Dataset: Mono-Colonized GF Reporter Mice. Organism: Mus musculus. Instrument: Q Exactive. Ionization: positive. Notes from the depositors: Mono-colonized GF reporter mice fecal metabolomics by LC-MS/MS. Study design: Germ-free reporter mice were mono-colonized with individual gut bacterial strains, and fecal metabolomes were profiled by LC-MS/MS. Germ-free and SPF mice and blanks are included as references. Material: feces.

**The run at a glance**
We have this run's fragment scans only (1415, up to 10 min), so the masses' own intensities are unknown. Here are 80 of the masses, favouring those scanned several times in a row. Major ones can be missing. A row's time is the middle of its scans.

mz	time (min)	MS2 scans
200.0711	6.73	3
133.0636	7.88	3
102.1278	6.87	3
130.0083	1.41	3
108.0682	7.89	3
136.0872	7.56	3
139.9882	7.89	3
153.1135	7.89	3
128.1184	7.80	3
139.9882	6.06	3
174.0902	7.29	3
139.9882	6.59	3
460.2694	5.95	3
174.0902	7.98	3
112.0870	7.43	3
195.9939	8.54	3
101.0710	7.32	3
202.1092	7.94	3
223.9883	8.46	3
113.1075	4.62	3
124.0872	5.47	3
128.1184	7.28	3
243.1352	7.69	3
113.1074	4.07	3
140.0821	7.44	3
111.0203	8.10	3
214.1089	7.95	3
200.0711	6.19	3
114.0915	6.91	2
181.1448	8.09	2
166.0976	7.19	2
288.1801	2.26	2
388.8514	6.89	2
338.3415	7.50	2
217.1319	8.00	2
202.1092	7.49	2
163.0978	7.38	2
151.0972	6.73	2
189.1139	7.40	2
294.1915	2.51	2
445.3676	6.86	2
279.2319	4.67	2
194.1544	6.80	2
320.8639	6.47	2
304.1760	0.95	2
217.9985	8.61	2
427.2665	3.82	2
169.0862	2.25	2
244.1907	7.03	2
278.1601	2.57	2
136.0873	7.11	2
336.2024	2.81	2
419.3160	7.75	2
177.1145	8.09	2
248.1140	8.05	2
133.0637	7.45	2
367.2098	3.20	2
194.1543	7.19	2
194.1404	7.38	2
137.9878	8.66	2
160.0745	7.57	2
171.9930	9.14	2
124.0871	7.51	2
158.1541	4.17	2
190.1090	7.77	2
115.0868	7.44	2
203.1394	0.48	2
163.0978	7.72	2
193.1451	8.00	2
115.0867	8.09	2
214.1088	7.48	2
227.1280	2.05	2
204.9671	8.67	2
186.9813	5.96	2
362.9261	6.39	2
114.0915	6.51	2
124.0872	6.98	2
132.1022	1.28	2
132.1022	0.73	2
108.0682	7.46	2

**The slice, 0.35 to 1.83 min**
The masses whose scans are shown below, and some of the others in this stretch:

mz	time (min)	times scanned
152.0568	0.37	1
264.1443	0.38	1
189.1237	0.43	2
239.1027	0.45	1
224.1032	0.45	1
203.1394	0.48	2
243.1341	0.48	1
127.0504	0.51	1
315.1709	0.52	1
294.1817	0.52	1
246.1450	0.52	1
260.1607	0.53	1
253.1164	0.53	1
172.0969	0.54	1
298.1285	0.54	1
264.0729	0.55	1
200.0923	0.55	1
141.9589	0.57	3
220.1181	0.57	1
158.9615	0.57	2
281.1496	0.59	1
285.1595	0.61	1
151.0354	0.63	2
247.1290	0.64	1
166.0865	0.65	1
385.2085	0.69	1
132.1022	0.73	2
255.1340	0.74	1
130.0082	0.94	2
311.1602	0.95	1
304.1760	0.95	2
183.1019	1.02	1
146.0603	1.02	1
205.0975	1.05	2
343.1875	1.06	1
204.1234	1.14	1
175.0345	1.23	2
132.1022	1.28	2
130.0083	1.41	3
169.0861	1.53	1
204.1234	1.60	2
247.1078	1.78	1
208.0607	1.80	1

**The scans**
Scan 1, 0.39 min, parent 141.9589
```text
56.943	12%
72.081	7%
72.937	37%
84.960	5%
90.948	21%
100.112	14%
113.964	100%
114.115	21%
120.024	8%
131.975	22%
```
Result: Likely inorganic or metal-containing ion.

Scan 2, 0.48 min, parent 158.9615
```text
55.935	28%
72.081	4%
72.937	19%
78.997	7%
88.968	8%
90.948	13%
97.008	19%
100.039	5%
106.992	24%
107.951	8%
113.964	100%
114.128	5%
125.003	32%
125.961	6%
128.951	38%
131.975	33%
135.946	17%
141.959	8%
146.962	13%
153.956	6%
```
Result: Likely salt cluster ion.

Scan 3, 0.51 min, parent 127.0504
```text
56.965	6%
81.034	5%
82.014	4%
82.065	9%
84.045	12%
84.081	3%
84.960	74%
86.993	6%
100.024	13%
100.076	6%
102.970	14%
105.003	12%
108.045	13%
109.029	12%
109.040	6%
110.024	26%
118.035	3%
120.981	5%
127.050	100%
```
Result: [M+H]+ of C5H6N2O2, probably Thymine, Cc1cnc(O)nc1O.

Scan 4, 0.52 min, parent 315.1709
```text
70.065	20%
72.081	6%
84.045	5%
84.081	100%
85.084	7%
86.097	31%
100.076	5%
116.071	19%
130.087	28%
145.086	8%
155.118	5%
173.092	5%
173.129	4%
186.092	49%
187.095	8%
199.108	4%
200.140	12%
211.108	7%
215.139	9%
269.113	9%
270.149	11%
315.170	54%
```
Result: Candidate ion formulas, none certain: C18H23N2O3+, score 0.51. Top candidate: [M+H]+ of C18H22N2O3. Under C18H23N2O3+: assigned product ions: 270.149 C17H20NO2+, 215.139 C10H19N2O3+, 211.108 C10H15N2O3+, 199.108 C9H15N2O3+, 186.092 C12H12NO+, 173.129 C8H17N2O2+, 173.092 C7H13N2O3+, 155.118 C8H15N2O+, 145.086 C7H13O3+, 130.087 C6H12NO2+, 116.071 C5H10NO2+, 100.076 C5H10NO+, 86.097 C5H12N+, 84.081 C5H10N+, 84.045 C4H6NO+, 72.081 C4H10N+, 70.065 C4H8N+. Precursor loses CH3NO to 270.149.

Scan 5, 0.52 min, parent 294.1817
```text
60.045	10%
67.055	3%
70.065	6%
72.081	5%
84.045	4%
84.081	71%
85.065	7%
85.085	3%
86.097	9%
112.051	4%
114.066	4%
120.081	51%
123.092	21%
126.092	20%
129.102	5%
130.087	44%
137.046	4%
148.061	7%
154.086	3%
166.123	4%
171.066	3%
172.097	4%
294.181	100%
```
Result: Ion formula probably C15H24N3O3+. Class: Carboxylic acids and derivatives.
Possible structures for C15H23N3O3 [M+H]+ (probability): phenylalanyllysine, NCCCCC(NC(=O)C(N)Cc1ccccc1)C(=O)O (41%); not listed (59%)
Annotated peaks: 60.045 = C2H6NO+; 67.055 = C5H7+; 70.065 = C4H8N+; 72.081 = C4H10N+; 84.045 = C4H6NO+; 84.081 = C5H10N+; 85.065 = C5H9O+; 86.097 = C5H12N+; 112.051 = C4H6N3O+; 114.066 = C4H8N3O+; 120.081 = C8H10N+; 123.092 = C7H11N2+; 126.092 = C7H12NO+; 129.102 = C6H13N2O+; 130.087 = C6H12NO2+; 154.086 = C8H12NO2+; 166.123 = C10H16NO+; 172.097 = C8H14NO3+; 294.181 = C15H24N3O3+ precursor

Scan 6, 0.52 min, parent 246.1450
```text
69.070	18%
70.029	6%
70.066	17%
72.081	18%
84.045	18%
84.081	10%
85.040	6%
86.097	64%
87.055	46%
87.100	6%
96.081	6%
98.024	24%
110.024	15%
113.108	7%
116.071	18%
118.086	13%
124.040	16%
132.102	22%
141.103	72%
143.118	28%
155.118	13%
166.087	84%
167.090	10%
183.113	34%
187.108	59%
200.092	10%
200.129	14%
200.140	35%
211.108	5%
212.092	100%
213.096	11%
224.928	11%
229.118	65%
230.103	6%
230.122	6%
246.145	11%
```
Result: C10H20N3O4+; most likely C10H19N3O4 as [M+H]+. No structure assigned. Class: Carboxylic acids and derivatives.
Possible structures for C10H19N3O4 [M+H]+ (probability): Asparaginyl-Isoleucine, CCC(C)C(NC(=O)C(N)CC(N)=O)C(=O)O (18%); Asn-Leu, CC(C)CC(NC(=O)C(N)CC(N)=O)C(=O)O (4%); not listed (78%)
Annotated peaks: 69.070 = C5H9+; 70.029 = C3H4NO+; 70.066 = C4H8N+; 72.081 = C4H10N+; 84.045 = C4H6NO+; 84.081 = C5H10N+; 85.040 = C3H5N2O+; 86.097 = C5H12N+; 87.055 = C3H7N2O+; 96.081 = C6H10N+; 98.024 = C4H4NO2+; 110.024 = C5H4NO2+; 113.108 = C6H13N2+; 116.071 = C5H10NO2+; 118.086 = C5H12NO2+; 124.040 = C6H6NO2+; 132.102 = C6H14NO2+; 141.103 = C7H13N2O+; 143.118 = C7H15N2O+; 155.118 = C8H15N2O+; 166.087 = C9H12NO2+; 183.113 = C9H15N2O2+; 187.108 = C8H15N2O3+; 200.092 = C9H14NO4+; 200.140 = C9H18N3O2+; 211.108 = C10H15N2O3+; 229.118 = C10H17N2O4+; 246.145 = C10H20N3O4+ precursor

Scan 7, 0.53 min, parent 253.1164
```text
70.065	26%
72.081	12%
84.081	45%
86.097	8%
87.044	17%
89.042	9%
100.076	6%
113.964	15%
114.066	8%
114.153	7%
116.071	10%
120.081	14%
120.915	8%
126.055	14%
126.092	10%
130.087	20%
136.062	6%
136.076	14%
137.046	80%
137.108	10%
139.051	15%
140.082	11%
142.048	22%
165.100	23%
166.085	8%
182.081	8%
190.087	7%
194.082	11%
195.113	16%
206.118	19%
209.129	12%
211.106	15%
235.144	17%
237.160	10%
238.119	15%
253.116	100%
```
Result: Composition C10H18N2NaO4+; not identified further. Class: Carboxylic acids and derivatives. Another ion of the same compound would help confirm this.
Annotated peaks: 70.065 = C4H8N+; 72.081 = C4H10N+; 84.081 = C5H10N+; 86.097 = C5H12N+; 87.044 = C4H7O2+; 100.076 = C5H10NO+; 116.071 = C5H10NO2+; 120.081 = C8H10N+; 126.055 = C6H8NO2+; 126.092 = C7H12NO+; 130.087 = C6H12NO2+; 136.076 = C8H10NO+; 137.108 = C8H13N2+; 142.048 = C4H9NNaO3+; 165.100 = C7H14N2NaO+; 166.085 = C7H13NNaO2+; 182.081 = C9H12NO3+; 194.082 = C10H12NO3+; 195.113 = C10H15N2O2+; 211.106 = C8H16N2NaO3+; 253.116 = C10H18N2NaO4+ precursor

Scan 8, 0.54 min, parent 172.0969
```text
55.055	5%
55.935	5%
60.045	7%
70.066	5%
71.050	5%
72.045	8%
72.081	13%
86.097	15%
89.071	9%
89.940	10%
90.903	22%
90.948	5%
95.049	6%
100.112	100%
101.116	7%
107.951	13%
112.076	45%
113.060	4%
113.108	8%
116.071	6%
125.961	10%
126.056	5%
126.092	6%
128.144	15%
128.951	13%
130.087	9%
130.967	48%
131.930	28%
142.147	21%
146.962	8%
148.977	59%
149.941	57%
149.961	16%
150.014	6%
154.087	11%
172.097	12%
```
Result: Composition C8H14NO3+; not identified further. Much of the strong signal is not assigned to this ion.

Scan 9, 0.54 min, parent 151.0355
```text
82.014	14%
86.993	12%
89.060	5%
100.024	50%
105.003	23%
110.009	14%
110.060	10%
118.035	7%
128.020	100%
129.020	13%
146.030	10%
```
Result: Probably not a sample metabolite as such: magnesium adduct ion, MgC5H7N2O2+.

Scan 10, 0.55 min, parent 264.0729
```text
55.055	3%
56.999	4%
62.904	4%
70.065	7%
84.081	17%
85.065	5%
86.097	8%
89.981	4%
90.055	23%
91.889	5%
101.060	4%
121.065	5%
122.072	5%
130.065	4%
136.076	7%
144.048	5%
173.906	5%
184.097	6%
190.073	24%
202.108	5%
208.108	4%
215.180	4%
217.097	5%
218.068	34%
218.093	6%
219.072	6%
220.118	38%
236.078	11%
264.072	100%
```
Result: Ion formula probably C10H10N5O4+. This scan alone may not settle the call.

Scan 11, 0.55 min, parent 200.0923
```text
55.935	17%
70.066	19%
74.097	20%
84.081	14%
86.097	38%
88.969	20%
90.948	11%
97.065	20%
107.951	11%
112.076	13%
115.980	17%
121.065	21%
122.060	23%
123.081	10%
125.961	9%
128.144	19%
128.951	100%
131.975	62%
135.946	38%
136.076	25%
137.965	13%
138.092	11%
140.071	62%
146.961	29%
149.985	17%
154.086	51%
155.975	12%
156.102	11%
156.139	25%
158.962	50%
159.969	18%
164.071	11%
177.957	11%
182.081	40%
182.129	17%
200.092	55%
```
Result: Ion formula probably C9H14NO4+. This scan alone may not settle the call. Much of the strong signal is not assigned to this ion.

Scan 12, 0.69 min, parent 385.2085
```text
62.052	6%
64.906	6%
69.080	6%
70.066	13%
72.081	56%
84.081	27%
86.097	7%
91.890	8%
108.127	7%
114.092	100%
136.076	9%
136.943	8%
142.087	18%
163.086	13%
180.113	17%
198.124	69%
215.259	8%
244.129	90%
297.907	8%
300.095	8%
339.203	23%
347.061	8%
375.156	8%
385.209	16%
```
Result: Candidate ion formulas, none certain: C17H29N4O6+, score 0.74. Top candidate: [M+H]+ of C17H28N4O6. Under C17H29N4O6+: assigned ions: 339.203 C16H27N4O4+, 244.129 C10H18N3O4+, 198.124 C9H16N3O2+, 180.113 C9H14N3O+, 163.086 C9H11N2O+, 142.087 C7H12NO2+, 136.076 C8H10NO+, 114.092 C6H12NO+, 86.097 C5H12N+, 84.081 C5H10N+, 72.081 C4H10N+, 70.066 C4H8N+. Precursor loses CH2O2 to 339.203.

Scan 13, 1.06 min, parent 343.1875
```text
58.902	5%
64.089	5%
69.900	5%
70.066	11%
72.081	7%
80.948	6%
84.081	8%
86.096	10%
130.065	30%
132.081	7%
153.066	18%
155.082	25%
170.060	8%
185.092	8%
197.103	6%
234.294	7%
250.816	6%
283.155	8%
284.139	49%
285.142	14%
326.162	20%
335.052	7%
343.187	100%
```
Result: [M+H]+ of C17H22N6O2; a weak lead is NC(N)=NCCCC1NC(=O)C(Cc2c[nH]c3ccccc23)NC1=O or something close to it.
Annotated peaks: 70.066 = C4H8N+; 72.081 = C4H10N+; 84.081 = C5H10N+; 86.096 = C5H12N+; 130.065 = C9H8N+; 132.081 = C9H10N+; 153.066 = C7H9N2O2+; 155.082 = C7H11N2O2+; 170.060 = C11H8NO+; 197.103 = C8H13N4O2+; 283.155 = C16H19N4O+; 284.139 = C16H18N3O2+; 326.162 = C17H20N5O2+; 343.187 = C17H23N6O2+ precursor

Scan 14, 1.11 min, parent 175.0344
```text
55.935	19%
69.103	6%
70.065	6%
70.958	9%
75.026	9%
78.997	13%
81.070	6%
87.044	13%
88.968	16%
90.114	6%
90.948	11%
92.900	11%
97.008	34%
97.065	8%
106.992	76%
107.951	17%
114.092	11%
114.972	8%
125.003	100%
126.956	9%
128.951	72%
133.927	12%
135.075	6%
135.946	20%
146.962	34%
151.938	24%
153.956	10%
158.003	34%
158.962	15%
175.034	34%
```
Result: No confident match or formula.

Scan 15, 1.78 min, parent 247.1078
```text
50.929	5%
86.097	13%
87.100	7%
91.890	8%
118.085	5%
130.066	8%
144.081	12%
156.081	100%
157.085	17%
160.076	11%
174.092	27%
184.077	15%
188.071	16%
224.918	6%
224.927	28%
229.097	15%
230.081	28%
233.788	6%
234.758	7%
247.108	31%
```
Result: C13H15N2O3+; most likely C13H14N2O3 as [M+H]+. No structure assigned.
Possible structures for C13H14N2O3 [M+H]+ (probability): O=C(O)C1Cc2c([nH]c3ccccc23)C(CO)N1 (43%); 2-amino-5-(1H-indol-3-yl)-4-oxopentanoic acid, NC(CC(=O)Cc1c[nH]c2ccccc12)C(=O)O (4%); not listed (53%)
Annotated peaks: 130.066 = C9H8N+; 144.081 = C10H10N+; 156.081 = C11H10N+; 160.076 = C10H10NO+; 174.092 = C11H12NO+; 184.077 = C12H10NO+; 188.071 = C11H10NO2+; 229.097 = C13H13N2O2+; 230.081 = C13H12NO3+; 247.108 = C13H15N2O3+ precursor

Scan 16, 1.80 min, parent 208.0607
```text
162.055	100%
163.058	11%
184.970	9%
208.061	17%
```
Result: C10H10NO4+; most likely C10H9NO4 as [M+H]+. No structure assigned.
Annotated peaks: 162.055 = C9H8NO2+; 208.061 = C10H10NO4+ precursor

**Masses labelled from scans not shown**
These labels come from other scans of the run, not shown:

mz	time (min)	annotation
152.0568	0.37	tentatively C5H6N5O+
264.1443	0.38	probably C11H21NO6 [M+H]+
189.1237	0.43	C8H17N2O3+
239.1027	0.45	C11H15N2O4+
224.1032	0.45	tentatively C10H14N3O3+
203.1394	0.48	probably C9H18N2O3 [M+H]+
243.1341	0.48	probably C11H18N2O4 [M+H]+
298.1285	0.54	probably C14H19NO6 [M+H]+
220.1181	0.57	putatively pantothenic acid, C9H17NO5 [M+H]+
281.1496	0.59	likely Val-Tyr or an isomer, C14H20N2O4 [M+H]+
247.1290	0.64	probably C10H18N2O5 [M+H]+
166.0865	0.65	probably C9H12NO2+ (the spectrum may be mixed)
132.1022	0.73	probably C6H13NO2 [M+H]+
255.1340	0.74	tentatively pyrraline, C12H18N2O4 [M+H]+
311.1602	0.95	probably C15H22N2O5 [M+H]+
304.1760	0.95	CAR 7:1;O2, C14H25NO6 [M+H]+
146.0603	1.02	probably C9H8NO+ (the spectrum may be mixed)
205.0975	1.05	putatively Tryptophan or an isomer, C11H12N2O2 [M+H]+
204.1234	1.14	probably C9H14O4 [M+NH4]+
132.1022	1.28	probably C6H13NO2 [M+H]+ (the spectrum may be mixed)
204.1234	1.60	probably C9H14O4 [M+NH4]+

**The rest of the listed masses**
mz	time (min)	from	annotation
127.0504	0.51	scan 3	likely Thymine, C5H6N2O2 [M+H]+
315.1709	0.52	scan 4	unassigned
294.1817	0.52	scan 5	tentatively C15H24N3O3+
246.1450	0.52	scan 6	probably C10H19N3O4 [M+H]+
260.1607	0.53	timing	probably [M+NH4]+ of the molecule that gives 243.1341 (C11H18N2O4)
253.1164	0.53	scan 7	probably C10H18N2NaO4+
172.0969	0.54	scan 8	probably C8H14NO3+ (the spectrum may be mixed)
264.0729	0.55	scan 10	tentatively C10H10N5O4+
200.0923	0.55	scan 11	tentatively C9H14NO4+ (the spectrum may be mixed)
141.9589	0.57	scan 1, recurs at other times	probably an inorganic or metal-containing ion (perhaps background, or a peak's tail)
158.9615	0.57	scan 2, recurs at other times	probably a salt cluster ion (perhaps background, or a peak's tail)
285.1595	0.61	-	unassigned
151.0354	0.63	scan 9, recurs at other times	probably a magnesium adduct ion (perhaps background, or a peak's tail)
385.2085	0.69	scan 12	unassigned
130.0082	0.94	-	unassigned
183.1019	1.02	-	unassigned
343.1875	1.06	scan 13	tentatively NC(N)=NCCCC1NC(=O)C(Cc2c[nH]c3ccccc23)NC1=O or an isomer, C17H22N6O2 [M+H]+
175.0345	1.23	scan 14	unassigned
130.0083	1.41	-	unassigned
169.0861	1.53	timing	probably [M+H-H2O]+ of the molecule that gives 204.1234 (C9H14O4)
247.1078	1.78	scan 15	probably C13H14N2O3 [M+H]+
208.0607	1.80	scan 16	probably C10H9NO4 [M+H]+

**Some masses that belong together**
- At 0.48 min, 2 masses probably come from one molecule, C11H18N2O4: 243.1341 [M+H]+ and 260.1607 [M+NH4]+.
- At 1.60 min, 2 masses probably come from one molecule, C9H14O4: 204.1234 [M+NH4]+ and 169.0861 [M+H-H2O]+.